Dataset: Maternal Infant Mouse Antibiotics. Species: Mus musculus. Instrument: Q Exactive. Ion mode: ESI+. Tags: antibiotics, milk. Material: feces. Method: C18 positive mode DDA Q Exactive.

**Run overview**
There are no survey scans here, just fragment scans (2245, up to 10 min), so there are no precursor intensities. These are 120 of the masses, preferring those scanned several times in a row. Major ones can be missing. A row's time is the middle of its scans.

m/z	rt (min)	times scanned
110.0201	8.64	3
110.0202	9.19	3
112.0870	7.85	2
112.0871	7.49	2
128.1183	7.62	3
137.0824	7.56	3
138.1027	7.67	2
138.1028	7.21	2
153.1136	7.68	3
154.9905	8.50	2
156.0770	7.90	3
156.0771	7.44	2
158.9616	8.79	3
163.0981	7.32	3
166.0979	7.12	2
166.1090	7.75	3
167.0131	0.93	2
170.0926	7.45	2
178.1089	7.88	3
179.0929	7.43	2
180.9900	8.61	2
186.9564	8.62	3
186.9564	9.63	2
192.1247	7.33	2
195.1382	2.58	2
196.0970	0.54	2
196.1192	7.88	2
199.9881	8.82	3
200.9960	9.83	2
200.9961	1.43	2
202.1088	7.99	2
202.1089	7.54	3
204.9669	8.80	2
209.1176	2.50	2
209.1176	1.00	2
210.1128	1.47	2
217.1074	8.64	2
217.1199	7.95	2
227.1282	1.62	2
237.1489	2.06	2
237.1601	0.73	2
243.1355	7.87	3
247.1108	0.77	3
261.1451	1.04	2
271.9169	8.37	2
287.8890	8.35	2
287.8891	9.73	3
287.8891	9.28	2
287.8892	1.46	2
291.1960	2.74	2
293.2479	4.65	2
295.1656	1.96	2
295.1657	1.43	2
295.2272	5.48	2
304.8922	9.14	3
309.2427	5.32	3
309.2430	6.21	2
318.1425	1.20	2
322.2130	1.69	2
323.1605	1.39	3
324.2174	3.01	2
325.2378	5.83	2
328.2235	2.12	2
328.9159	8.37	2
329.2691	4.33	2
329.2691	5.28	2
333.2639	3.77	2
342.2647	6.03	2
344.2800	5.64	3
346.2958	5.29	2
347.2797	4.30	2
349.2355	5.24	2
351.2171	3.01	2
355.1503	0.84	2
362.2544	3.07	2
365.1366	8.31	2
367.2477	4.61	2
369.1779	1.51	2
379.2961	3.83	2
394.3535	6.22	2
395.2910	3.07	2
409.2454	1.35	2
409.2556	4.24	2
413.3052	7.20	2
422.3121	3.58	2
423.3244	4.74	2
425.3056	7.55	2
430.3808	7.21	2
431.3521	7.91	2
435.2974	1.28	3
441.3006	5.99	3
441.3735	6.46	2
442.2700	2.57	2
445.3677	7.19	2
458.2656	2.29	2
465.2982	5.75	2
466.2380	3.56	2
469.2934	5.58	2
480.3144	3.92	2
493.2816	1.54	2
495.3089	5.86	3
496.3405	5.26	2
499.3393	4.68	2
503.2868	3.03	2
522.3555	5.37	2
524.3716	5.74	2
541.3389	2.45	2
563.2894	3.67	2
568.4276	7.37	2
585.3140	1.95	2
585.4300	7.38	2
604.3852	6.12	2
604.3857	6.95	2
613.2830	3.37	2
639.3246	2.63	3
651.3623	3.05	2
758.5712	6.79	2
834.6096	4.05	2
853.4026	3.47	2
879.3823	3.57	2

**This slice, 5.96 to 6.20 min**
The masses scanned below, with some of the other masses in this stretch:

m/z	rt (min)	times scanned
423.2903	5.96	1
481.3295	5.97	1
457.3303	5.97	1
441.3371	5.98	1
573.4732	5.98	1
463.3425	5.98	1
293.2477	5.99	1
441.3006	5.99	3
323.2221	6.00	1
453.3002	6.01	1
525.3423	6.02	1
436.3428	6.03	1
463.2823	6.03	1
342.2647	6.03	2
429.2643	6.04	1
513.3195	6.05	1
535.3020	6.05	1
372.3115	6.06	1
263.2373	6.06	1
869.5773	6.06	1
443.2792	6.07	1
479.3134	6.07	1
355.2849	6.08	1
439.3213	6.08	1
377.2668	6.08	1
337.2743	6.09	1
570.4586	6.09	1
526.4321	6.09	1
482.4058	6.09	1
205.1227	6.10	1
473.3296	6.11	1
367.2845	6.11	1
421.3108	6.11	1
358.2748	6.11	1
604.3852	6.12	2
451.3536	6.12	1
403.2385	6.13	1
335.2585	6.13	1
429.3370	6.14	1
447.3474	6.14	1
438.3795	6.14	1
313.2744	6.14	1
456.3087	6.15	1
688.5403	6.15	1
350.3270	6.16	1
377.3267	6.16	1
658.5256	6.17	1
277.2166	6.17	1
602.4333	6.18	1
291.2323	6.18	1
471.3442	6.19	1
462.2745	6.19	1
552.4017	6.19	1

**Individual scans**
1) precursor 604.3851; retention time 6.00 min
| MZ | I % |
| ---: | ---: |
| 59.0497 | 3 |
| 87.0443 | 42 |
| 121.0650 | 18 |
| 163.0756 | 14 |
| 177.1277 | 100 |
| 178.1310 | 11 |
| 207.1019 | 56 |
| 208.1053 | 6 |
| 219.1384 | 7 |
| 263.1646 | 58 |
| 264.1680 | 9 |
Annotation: [M+NH4]+ of C34H50O8, probably Cc1cc(CCC(=O)OCCOCCOCCOC(=O)CCc2cc(C)c(O)c(C(C)(C)C)c2)cc(C(C)(C)C)c1O. (p = 0.85). Likely class: Benzene and substituted derivatives.
Structure candidates for C34H50O8 [M+NH4]+, most likely first:
85% Cc1cc(CCC(=O)OCCOCCOCCOC(=O)CCc2cc(C)c(O)c(C(C)(C)C)c2)cc(C(C)(C)C)c1O
15% none of these
Peak assignments:
m/z 87.0443 C4H7O2+
m/z 121.0650 C8H9O+
m/z 163.0756 C10H11O2+
m/z 177.1277 C12H17O+ from *Cc1cc(C)c(O)c(C(C)(C)C)c1
m/z 207.1019 C12H15O3+
m/z 219.1384 C14H19O2+ from *C(=O)CCc1cc(C)c(O)c(C(C)(C)C)c1
m/z 263.1646 C16H23O3+ from *CCOC(=O)CCc1cc(C)c(O)c(C(C)(C)C)c1

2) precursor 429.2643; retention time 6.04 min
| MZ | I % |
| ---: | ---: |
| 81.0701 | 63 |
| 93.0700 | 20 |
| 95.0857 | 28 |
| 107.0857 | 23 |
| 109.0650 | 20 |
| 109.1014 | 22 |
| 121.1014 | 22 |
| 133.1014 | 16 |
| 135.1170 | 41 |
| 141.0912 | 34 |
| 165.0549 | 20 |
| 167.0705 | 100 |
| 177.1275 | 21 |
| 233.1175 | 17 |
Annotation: Best ion formula, uncertain: C26H37O5+. The call may need more than this one scan. (p = 0.57).
Peak assignments:
m/z 81.0701 C6H9+
m/z 93.0700 C7H9+
m/z 95.0857 C7H11+
m/z 107.0857 C8H11+
m/z 109.0650 C7H9O+
m/z 109.1014 C8H13+
m/z 133.1014 C10H13+
m/z 135.1170 C10H15+
m/z 141.0912 C8H13O2+
m/z 165.0549 C9H9O3+
m/z 167.0705 C9H11O3+
m/z 177.1275 C12H17O+
m/z 233.1175 C14H17O3+

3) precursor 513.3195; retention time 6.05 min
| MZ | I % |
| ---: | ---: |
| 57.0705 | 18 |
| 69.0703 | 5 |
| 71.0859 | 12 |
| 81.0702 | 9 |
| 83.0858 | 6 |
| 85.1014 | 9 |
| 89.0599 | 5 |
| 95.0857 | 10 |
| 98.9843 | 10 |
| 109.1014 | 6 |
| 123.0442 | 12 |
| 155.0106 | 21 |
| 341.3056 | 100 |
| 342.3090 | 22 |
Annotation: Probably LPG 18:0, C24H49O9P, as [M+H]+. (p = 0.70).
Peak assignments:
m/z 57.0705 C4H9+
m/z 69.0703 C5H9+
m/z 71.0859 C5H11+
m/z 81.0702 C6H9+
m/z 83.0858 C6H11+
m/z 85.1014 C6H13+
m/z 89.0599 C4H9O2+
m/z 95.0857 C7H11+
m/z 98.9843 H4O4P+
m/z 109.1014 C8H13+
m/z 123.0442 C7H7O2+
m/z 155.0106 C3H8O5P+
m/z 341.3056 C21H41O3+

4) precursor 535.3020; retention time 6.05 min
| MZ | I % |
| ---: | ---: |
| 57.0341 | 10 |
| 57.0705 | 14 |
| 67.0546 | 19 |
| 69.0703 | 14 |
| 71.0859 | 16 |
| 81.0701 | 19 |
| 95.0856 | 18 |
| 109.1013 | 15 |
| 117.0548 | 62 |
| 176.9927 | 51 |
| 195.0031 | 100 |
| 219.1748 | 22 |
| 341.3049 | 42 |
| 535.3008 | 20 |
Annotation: Appears at about the same time as scan 3, and together they fit one molecule, C24H49O9P, as [M+H]+ there and [M+Na]+ here. Probably LPG 18:0, C24H49O9P, as [M+Na]+. (p = 0.74).
Peak assignments:
m/z 57.0341 C3H5O+
m/z 57.0705 C4H9+
m/z 67.0546 C5H7+
m/z 69.0703 C5H9+
m/z 71.0859 C5H11+
m/z 81.0701 C6H9+
m/z 95.0856 C7H11+
m/z 109.1013 C8H13+
m/z 117.0548 C5H9O3+
m/z 176.9927 C3H7NaO5P+
m/z 195.0031 C3H9NaO6P+
m/z 219.1748 C15H23O+
m/z 341.3049 C21H41O3+
m/z 535.3008 C24H49NaO9P+ (precursor)

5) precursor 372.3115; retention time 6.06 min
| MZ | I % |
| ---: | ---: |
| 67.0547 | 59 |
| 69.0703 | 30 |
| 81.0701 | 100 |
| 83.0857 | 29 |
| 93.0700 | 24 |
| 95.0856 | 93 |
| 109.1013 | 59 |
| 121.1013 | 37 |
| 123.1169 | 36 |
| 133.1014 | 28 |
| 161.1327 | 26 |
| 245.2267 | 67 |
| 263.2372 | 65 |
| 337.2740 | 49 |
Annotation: [M+NH4]+ of MG 18:2, C21H38O4; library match, given at the level the spectrum supports. Double-bond position and branching are not determined. Class: monoacylglycerol.
Peak assignments:
m/z 81.0701 C6H9+
m/z 83.0857 C6H11+
m/z 93.0700 C7H9+
m/z 95.0856 C7H11+
m/z 109.1013 C8H13+
m/z 123.1169 C9H15+
m/z 133.1014 C10H13+
m/z 161.1327 C12H17+
m/z 245.2267 C18H29+
m/z 263.2372 C18H31O+
m/z 337.2740 C21H37O3+

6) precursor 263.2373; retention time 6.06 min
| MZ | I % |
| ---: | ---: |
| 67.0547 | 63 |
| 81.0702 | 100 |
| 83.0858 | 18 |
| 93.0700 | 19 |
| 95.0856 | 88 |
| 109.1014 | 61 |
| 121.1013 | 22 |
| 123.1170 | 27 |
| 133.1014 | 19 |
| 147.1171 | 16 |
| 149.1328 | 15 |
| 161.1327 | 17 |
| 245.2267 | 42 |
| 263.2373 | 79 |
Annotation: Composition C18H31O+; not identified further. (p = 1.00). Likely class: Fatty Acyls.
Peak assignments:
m/z 67.0547 C5H7+
m/z 81.0702 C6H9+
m/z 83.0858 C6H11+
m/z 93.0700 C7H9+
m/z 95.0856 C7H11+
m/z 109.1014 C8H13+
m/z 123.1170 C9H15+
m/z 133.1014 C10H13+
m/z 147.1171 C11H15+
m/z 149.1328 C11H17+
m/z 161.1327 C12H17+
m/z 245.2267 C18H29+
m/z 263.2373 C18H31O+ (precursor)

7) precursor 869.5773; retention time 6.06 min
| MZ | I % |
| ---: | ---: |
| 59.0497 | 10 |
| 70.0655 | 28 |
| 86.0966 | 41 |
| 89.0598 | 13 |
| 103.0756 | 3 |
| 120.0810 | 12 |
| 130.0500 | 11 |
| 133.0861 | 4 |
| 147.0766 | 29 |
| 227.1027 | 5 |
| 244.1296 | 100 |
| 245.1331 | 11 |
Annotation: Best ion formula, uncertain: C47H77N6O9+. A better scan would help confirm this. (p = 0.77).
Peak assignments:
m/z 59.0497 C3H7O+
m/z 70.0655 C4H8N+
m/z 86.0966 C5H12N+
m/z 120.0810 C8H10N+
m/z 130.0500 C5H8NO3+
m/z 147.0766 C5H11N2O3+
m/z 227.1027 C10H15N2O4+
m/z 244.1296 C10H18N3O4+

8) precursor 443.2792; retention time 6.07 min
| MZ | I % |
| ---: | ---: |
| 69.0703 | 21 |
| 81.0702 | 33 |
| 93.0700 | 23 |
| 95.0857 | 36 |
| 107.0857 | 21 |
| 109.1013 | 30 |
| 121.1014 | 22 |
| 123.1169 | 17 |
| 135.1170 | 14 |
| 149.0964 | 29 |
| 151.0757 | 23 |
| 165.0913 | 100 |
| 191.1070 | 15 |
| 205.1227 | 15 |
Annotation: Best ion formula, uncertain: C25H40NaO5+. (p = 0.59).
Peak assignments:
m/z 69.0703 C5H9+
m/z 81.0702 C6H9+
m/z 93.0700 C7H9+
m/z 95.0857 C7H11+
m/z 107.0857 C8H11+
m/z 109.1013 C8H13+
m/z 123.1169 C9H15+
m/z 135.1170 C10H15+
m/z 149.0964 C10H13O+
m/z 151.0757 C9H11O2+
m/z 165.0913 C10H13O2+
m/z 191.1070 C12H15O2+
m/z 205.1227 C13H17O2+

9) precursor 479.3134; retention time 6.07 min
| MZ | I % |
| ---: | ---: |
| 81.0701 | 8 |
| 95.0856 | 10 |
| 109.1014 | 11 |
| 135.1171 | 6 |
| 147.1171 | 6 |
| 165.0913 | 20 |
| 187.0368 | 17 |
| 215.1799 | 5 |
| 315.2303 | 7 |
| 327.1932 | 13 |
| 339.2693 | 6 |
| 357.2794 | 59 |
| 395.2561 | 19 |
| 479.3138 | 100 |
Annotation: Ion C29H44NaO4+, likely [M+Na]+ of C29H44O4; structure open. A better scan would help confirm this. (p = 0.82).
Peak assignments:
m/z 81.0701 C6H9+
m/z 95.0856 C7H11+
m/z 109.1014 C8H13+
m/z 135.1171 C10H15+
m/z 147.1171 C11H15+
m/z 165.0913 C10H13O2+
m/z 187.0368 C9H8NaO3+
m/z 215.1799 C16H23+
m/z 315.2303 C19H32NaO2+
m/z 327.1932 C19H28NaO3+
m/z 339.2693 C24H35O+
m/z 357.2794 C24H37O2+
m/z 395.2561 C24H36NaO3+
m/z 479.3138 C29H44NaO4+ (precursor)

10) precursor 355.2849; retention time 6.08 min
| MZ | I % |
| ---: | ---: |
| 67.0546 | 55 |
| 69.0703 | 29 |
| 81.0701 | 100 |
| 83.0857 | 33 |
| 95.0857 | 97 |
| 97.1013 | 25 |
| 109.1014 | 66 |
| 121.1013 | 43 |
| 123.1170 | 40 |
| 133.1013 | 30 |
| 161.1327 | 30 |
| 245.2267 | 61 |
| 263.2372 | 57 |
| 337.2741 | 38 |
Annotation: Elutes with scan 5, and together they fit one molecule, C21H38O4, as [M+NH4]+ there and [M+H]+ here. The ion is then C21H39O4+.
Peak assignments:
m/z 67.0546 C5H7+
m/z 69.0703 C5H9+
m/z 81.0701 C6H9+
m/z 83.0857 C6H11+
m/z 95.0857 C7H11+
m/z 97.1013 C7H13+
m/z 109.1014 C8H13+
m/z 123.1170 C9H15+
m/z 133.1013 C10H13+
m/z 161.1327 C12H17+
m/z 245.2267 C18H29+
m/z 263.2372 C18H31O+
m/z 337.2741 C21H37O3+

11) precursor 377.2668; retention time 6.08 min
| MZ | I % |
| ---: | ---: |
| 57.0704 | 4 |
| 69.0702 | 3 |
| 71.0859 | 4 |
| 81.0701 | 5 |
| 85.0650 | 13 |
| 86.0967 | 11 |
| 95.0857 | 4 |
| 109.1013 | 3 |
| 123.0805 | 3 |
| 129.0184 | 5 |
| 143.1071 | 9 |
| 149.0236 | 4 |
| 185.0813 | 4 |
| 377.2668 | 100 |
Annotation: Appears at about the same time as scan 5, and the two masses fit one molecule, C21H38O4, as [M+NH4]+ there and [M+Na]+ here. Going by this scan only: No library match. No formula scored well. By mass alone: 143.1071 C8H15O2+, 129.0184 C5H5O4+, 123.0805 C8H11O+, 109.1013 C8H13+, 95.0857 C7H11+, 86.0967 C5H12N+, 85.0650 C5H9O+, 81.0701 C6H9+, 71.0859 C5H11+, 69.0702 C5H9+, 57.0704 C4H9+.

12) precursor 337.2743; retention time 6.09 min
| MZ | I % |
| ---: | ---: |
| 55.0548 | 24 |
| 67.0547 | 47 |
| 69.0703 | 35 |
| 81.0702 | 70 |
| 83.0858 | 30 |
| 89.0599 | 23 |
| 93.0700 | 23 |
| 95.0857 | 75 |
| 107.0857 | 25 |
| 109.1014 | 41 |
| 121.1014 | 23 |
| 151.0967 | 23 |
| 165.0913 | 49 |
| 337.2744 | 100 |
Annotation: Appears at about the same time as scan 5, and the two masses fit one molecule, C21H38O4, as [M+NH4]+ there and [M+H-H2O]+ here. So this ion is probably C21H37O3+.
Peak assignments:
m/z 55.0548 C4H7+
m/z 67.0547 C5H7+
m/z 69.0703 C5H9+
m/z 81.0702 C6H9+
m/z 83.0858 C6H11+
m/z 93.0700 C7H9+
m/z 95.0857 C7H11+
m/z 107.0857 C8H11+
m/z 109.1014 C8H13+
m/z 165.0913 C10H13O2+
m/z 337.2744 C21H37O3+ (precursor)

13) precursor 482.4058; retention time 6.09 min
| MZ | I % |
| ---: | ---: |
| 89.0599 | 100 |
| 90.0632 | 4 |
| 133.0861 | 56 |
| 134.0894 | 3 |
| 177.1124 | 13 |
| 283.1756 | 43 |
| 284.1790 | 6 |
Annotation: Ion C25H56NO7+, likely [M+NH4]+ of C25H52O7; structure open. (p = 0.88). Likely class: Organooxygen compounds.
Structure candidates for C25H52O7 [M+NH4]+, most likely first:
27% CCCCCCCCCCCCCOCCOCCOCCOCCOCCOCCO
8% CCCCCCCCCCCC(C)OCCOCCOCCOCCOCCOCCO (in silico)
65% none of these
Peak assignments:
m/z 283.1756 C12H27O7+

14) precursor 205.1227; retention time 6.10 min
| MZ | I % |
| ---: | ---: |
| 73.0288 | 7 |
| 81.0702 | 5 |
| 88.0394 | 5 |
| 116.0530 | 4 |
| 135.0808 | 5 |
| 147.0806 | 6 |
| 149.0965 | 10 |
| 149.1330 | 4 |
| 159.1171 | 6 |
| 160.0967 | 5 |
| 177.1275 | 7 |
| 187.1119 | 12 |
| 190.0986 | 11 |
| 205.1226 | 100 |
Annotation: Ion C13H17O2+, likely [M+H]+ of C13H16O2; structure open. (p = 0.77).
Structure candidates for C13H16O2 [M+H]+, most likely first:
22% 2,5,7,8-tetramethyl-2H-chromen-6-ol, Cc1c(C)c2c(c(C)c1O)C=CC(C)O2
9% 2,2,7,8-tetramethylchromen-6-ol, Cc1c(O)cc2c(c1C)OC(C)(C)C=C2
69% none of these
Peak assignments:
m/z 73.0288 C3H5O2+
m/z 81.0702 C6H9+
m/z 135.0808 C9H11O+
m/z 147.0806 C10H11O+
m/z 149.0965 C10H13O+
m/z 149.1330 C11H17+
m/z 159.1171 C12H15+
m/z 177.1275 C12H17O+
m/z 187.1119 C13H15O+
m/z 190.0986 C12H14O2+•
m/z 205.1226 C13H17O2+ (precursor)

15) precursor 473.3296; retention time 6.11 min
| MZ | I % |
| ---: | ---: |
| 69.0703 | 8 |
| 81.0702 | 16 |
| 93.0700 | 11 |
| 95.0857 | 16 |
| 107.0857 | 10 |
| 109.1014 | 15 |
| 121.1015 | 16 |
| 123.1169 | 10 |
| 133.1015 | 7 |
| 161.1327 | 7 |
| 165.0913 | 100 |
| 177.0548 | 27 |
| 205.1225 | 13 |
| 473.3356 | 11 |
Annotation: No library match. Tentative formulas, best first: C26H49O5S+ 0.27. By mass alone: 165.0913 C10H13O2+, 161.1327 C12H17+, 133.1015 C10H13+, 123.1169 C9H15+, 109.1014 C8H13+, 107.0857 C8H11+, 95.0857 C7H11+, 93.0700 C7H9+, 81.0702 C6H9+, 69.0703 C5H9+.

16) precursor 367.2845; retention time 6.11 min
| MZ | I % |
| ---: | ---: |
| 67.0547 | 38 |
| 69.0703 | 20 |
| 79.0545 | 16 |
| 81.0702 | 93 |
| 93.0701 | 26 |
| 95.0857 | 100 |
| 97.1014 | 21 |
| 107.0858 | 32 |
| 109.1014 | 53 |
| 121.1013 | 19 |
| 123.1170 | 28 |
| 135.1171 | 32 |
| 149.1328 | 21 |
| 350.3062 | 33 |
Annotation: Ion C22H39O4+, likely [M+H]+ of C22H38O4; structure open. (p = 0.80). Likely class: Fatty Acyls.
Peak assignments:
m/z 67.0547 C5H7+
m/z 69.0703 C5H9+
m/z 79.0545 C6H7+
m/z 81.0702 C6H9+
m/z 93.0701 C7H9+
m/z 95.0857 C7H11+
m/z 97.1014 C7H13+
m/z 107.0858 C8H11+
m/z 109.1014 C8H13+
m/z 123.1170 C9H15+
m/z 135.1171 C10H15+
m/z 149.1328 C11H17+

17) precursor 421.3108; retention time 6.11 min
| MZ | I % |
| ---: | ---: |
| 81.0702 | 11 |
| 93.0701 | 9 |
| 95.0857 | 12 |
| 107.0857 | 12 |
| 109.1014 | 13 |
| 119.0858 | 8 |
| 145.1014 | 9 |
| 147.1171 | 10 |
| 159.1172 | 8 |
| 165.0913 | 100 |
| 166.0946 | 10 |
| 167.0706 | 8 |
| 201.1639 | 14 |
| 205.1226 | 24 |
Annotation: Best ion formula, uncertain: C29H41O2+. (p = 0.76).
Structure candidates, most likely first:
19% CC(C)=CCCC(C)=CC=CC(C)=CC=CC1(C)CCc2c(C)c(O)c(C)c(C)c2O1 as [M+H]+
5% COc1cc(C)c(OC)c(CC=C(C)CC(O)C=C(C)CCC=C(C)C(O)CC=C(C)C)c1 as [M+H-2H2O]+ (in silico)
3% CC(=CCCC(C)=CCCC1(C)CCc2c(C)c(O)c(C)c(C)c2O1)CCC=C(CO)CO as [M+H-2H2O]+
73% none of these
Peak assignments:
m/z 81.0702 C6H9+
m/z 93.0701 C7H9+
m/z 95.0857 C7H11+
m/z 107.0857 C8H11+
m/z 109.1014 C8H13+
m/z 119.0858 C9H11+
m/z 145.1014 C11H13+
m/z 147.1171 C11H15+
m/z 159.1172 C12H15+
m/z 165.0913 C10H13O2+
m/z 201.1639 C15H21+
m/z 205.1226 C13H17O2+

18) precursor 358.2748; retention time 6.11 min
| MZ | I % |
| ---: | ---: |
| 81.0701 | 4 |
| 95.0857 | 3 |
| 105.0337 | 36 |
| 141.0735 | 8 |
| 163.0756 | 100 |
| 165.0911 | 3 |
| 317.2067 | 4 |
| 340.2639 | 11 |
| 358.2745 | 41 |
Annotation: Formula C23H35NO2 ([M+H]+), rings plus double bonds: 7. No structure assigned.
Peak assignments:
m/z 81.0701 C6H9+
m/z 105.0337 C7H5O+
m/z 163.0756 C10H11O2+
m/z 340.2639 C23H34NO+
m/z 358.2745 C23H36NO2+ (precursor)

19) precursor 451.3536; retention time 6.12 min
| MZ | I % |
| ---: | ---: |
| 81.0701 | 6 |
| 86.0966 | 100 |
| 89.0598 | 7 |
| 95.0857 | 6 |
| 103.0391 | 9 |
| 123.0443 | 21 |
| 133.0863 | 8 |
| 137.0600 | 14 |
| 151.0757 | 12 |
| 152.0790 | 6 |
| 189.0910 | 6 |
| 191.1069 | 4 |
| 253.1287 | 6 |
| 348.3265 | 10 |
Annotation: Ion C26H47N2O4+, likely [M+H]+ of C26H46N2O4; structure open. A better scan would help confirm this. (p = 0.74).
Structure candidates for C26H46N2O4 [M+H]+, most likely first:
7% CCCCCC=CCC=CCCCCCCCC(=O)NC(C(=O)NCC(=O)O)C(C)CC (in silico)
93% none of these
Peak assignments:
m/z 81.0701 C6H9+
m/z 86.0966 C5H12N+
m/z 95.0857 C7H11+
m/z 103.0391 C4H7O3+
m/z 123.0443 C7H7O2+
m/z 137.0600 C8H9O2+
m/z 151.0757 C9H11O2+
m/z 189.0910 C12H13O2+
m/z 191.1069 C12H15O2+
m/z 348.3265 C23H42NO+

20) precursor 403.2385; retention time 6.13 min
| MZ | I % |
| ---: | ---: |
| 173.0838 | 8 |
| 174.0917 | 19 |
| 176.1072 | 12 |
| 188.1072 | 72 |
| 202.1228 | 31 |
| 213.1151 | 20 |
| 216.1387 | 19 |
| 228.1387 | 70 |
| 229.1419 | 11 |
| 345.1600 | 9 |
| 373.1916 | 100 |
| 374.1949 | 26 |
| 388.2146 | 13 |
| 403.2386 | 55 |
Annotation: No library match. Tentative formulas, best first: C26H31N2O2+ 0.80. The first would be C26H30N2O2 as [M+H]+. If C26H31N2O2+: peaks explained: 373.1916 C24H25N2O2+, 345.1600 C22H21N2O2+, 228.1387 C15H18NO+, 216.1387 C14H18NO+, 202.1228 C13H16NO+, 188.1072 C12H14NO+, 176.1072 C11H14NO+, 174.0917 C11H12NO+.

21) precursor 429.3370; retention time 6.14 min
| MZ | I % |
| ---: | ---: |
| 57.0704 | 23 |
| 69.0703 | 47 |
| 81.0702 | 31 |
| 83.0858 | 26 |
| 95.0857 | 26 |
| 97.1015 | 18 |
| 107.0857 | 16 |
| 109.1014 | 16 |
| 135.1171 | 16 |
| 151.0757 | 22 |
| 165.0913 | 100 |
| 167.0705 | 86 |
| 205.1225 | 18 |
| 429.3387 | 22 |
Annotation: Composition C28H45O3+; not identified further. (p = 0.99).
Peak assignments:
m/z 57.0704 C4H9+
m/z 69.0703 C5H9+
m/z 81.0702 C6H9+
m/z 83.0858 C6H11+
m/z 95.0857 C7H11+
m/z 97.1015 C7H13+
m/z 107.0857 C8H11+
m/z 109.1014 C8H13+
m/z 135.1171 C10H15+
m/z 151.0757 C9H11O2+
m/z 165.0913 C10H13O2+
m/z 167.0705 C9H11O3+
m/z 205.1225 C13H17O2+
m/z 429.3387 C28H45O3+ (precursor)

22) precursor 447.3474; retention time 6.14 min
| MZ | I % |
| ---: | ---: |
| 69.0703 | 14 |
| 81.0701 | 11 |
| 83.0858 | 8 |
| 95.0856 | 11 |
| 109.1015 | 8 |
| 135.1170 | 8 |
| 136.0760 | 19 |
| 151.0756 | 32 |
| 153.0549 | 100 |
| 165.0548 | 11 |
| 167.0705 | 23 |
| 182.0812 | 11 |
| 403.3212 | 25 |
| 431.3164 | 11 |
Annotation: Best ion formula, uncertain: C28H47O4+. (p = 0.70).
Peak assignments:
m/z 69.0703 C5H9+
m/z 81.0701 C6H9+
m/z 83.0858 C6H11+
m/z 95.0856 C7H11+
m/z 109.1015 C8H13+
m/z 135.1170 C10H15+
m/z 151.0756 C9H11O2+
m/z 153.0549 C8H9O3+
m/z 165.0548 C9H9O3+
m/z 167.0705 C9H11O3+
m/z 403.3212 C26H43O3+
m/z 431.3164 C27H43O4+

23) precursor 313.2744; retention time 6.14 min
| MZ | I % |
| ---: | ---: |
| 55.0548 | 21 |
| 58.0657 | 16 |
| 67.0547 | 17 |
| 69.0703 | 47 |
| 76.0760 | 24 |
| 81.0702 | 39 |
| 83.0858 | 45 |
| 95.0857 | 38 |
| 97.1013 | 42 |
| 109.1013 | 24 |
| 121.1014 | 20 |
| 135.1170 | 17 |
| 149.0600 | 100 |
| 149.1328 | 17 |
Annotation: Composition C19H37O3+; not identified further. (p = 1.00). Likely class: Fatty Acyls. Possibly formed in the source.
Peak assignments:
m/z 55.0548 C4H7+
m/z 67.0547 C5H7+
m/z 69.0703 C5H9+
m/z 81.0702 C6H9+
m/z 83.0858 C6H11+
m/z 95.0857 C7H11+
m/z 97.1013 C7H13+
m/z 109.1013 C8H13+
m/z 135.1170 C10H15+
m/z 149.1328 C11H17+

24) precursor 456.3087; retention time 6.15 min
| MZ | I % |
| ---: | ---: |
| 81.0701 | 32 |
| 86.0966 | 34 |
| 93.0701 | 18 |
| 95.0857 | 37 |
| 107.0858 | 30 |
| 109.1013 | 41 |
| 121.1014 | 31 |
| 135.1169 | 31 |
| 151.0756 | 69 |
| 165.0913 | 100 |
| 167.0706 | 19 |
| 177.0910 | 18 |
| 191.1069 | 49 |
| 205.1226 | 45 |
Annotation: Best ion formula, uncertain: C26H43NNaO4+. This ion alone may not settle the call. (p = 0.73).
Peak assignments:
m/z 81.0701 C6H9+
m/z 86.0966 C5H12N+
m/z 93.0701 C7H9+
m/z 95.0857 C7H11+
m/z 107.0858 C8H11+
m/z 109.1013 C8H13+
m/z 135.1169 C10H15+
m/z 151.0756 C9H11O2+
m/z 165.0913 C10H13O2+
m/z 167.0706 C9H11O3+
m/z 177.0910 C11H13O2+
m/z 191.1069 C12H15O2+
m/z 205.1226 C13H17O2+

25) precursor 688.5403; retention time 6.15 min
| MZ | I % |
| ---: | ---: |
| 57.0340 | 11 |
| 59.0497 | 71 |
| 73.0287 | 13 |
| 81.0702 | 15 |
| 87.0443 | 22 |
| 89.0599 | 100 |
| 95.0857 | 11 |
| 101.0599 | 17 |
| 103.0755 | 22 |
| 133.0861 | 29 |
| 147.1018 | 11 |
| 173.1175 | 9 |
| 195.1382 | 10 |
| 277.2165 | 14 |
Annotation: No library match. No formula scored well. By mass alone: 173.1175 C9H17O3+, 147.1018 C7H15O3+, 133.0861 C6H13O3+, 103.0755 C5H11O2+, 101.0599 C5H9O2+, 95.0857 C7H11+, 89.0599 C4H9O2+, 87.0443 C4H7O2+, 81.0702 C6H9+, 73.0287 C3H5O2+, 59.0497 C3H7O+, 57.0340 C3H5O+.

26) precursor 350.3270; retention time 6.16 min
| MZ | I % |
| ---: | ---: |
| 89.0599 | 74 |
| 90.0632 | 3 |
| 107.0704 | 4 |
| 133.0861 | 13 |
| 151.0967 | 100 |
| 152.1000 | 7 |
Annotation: [M+NH4]+ of C19H40O4; a weak lead is 2-[2-(2-tridecoxyethoxy)ethoxy]ethanol, CCCCCCCCCCCCCOCCOCCOCCO or something close to it. (p = 0.50). Likely class: Organooxygen compounds.
Peak assignments:
m/z 107.0704 C4H11O3+
m/z 151.0967 C6H15O4+

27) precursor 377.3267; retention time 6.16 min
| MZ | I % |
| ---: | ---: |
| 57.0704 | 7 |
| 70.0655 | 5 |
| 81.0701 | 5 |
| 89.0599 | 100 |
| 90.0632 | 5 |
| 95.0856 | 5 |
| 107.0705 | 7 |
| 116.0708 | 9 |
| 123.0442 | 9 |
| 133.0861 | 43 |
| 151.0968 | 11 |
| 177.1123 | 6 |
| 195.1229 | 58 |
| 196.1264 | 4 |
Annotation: [M+H]+ of C21H44O5; a weak lead is 2-[2-[2-(2-tridecoxyethoxy)ethoxy]ethoxy]ethanol, CCCCCCCCCCCCCOCCOCCOCCOCCO or something close to it. (p = 0.59). Likely class: Organooxygen compounds.
Peak assignments:
m/z 57.0704 C4H9+
m/z 81.0701 C6H9+
m/z 95.0856 C7H11+
m/z 107.0705 C4H11O3+
m/z 151.0968 C6H15O4+
m/z 195.1229 C8H19O5+

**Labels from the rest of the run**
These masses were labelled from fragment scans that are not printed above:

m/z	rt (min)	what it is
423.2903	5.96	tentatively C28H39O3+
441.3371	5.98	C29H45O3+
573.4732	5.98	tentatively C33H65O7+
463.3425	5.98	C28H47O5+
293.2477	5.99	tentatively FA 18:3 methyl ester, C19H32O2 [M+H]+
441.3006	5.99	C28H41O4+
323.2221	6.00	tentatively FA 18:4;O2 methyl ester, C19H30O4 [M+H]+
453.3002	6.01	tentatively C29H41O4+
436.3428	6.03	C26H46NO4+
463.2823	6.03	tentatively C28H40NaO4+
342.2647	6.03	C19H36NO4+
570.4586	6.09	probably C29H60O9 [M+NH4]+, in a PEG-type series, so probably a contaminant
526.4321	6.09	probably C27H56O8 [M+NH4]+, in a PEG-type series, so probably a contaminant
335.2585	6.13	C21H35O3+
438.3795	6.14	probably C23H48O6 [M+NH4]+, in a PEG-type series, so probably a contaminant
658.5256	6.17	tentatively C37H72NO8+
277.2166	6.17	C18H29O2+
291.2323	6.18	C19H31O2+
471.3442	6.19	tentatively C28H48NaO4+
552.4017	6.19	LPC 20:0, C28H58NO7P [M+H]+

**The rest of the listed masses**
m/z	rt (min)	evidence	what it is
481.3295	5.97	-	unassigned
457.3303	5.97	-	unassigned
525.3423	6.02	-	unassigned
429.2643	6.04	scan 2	tentatively C26H37O5+
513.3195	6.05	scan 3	likely LPG 18:0, C24H49O9P [M+H]+
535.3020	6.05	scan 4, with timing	probably [M+Na]+ of the molecule that gives 513.3195 (likely LPG 18:0)
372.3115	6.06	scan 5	putatively MG 18:2, C21H38O4 [M+NH4]+
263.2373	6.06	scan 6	C18H31O+
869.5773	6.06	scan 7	tentatively C47H77N6O9+
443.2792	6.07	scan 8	tentatively C25H40NaO5+
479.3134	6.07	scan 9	probably C29H44O4 [M+Na]+
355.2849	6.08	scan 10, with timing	probably [M+H]+ of the molecule that gives 372.3115 (putatively MG 18:2)
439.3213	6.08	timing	probably [M+H-H2O]+ of the molecule that gives 479.3134 (C29H44O4)
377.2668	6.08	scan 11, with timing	probably [M+Na]+ of the molecule that gives 372.3115 (putatively MG 18:2)
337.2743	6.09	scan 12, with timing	probably [M+H-H2O]+ of the molecule that gives 372.3115 (putatively MG 18:2)
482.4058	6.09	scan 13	probably C25H52O7 [M+NH4]+, in a PEG-type series, so probably a contaminant
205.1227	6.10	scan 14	probably C13H16O2 [M+H]+
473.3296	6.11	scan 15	unassigned
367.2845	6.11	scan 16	probably C22H38O4 [M+H]+
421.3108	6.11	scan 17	tentatively C29H41O2+
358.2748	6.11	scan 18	probably C23H35NO2 [M+H]+
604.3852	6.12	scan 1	likely Cc1cc(CCC(=O)OCCOCCOCCOC(=O)CCc2cc(C)c(O)c(C(C)(C)C)c2)cc(C(C)(C)C)c1O, C34H50O8 [M+NH4]+, usually a lab contaminant
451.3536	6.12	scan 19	probably C26H46N2O4 [M+H]+
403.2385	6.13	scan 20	unassigned
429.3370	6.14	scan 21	C28H45O3+
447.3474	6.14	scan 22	tentatively C28H47O4+
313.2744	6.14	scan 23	C19H37O3+
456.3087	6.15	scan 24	tentatively C26H43NNaO4+
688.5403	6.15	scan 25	unassigned
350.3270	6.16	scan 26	tentatively 2-[2-(2-tridecoxyethoxy)ethoxy]ethanol or an isomer, C19H40O4 [M+NH4]+, usually a lab contaminant
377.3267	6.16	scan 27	tentatively 2-[2-[2-(2-tridecoxyethoxy)ethoxy]ethoxy]ethanol or an isomer, C21H44O5 [M+H]+, usually a lab contaminant
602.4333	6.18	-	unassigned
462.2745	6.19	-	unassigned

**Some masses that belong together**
- At 6.05 min, 2 masses probably come from one molecule, likely LPG 18:0 (C24H49O9P): 513.3195 [M+H]+ and 535.3020 [M+Na]+.
- At 6.06 min, 4 masses probably come from one molecule, putatively MG 18:2 (C21H38O4): 372.3115 [M+NH4]+, 355.2849 [M+H]+, 377.2668 [M+Na]+ and 337.2743 [M+H-H2O]+.
- At 6.07 min, 2 masses probably come from one molecule, C29H44O4: 479.3134 [M+Na]+ and 439.3213 [M+H-H2O]+.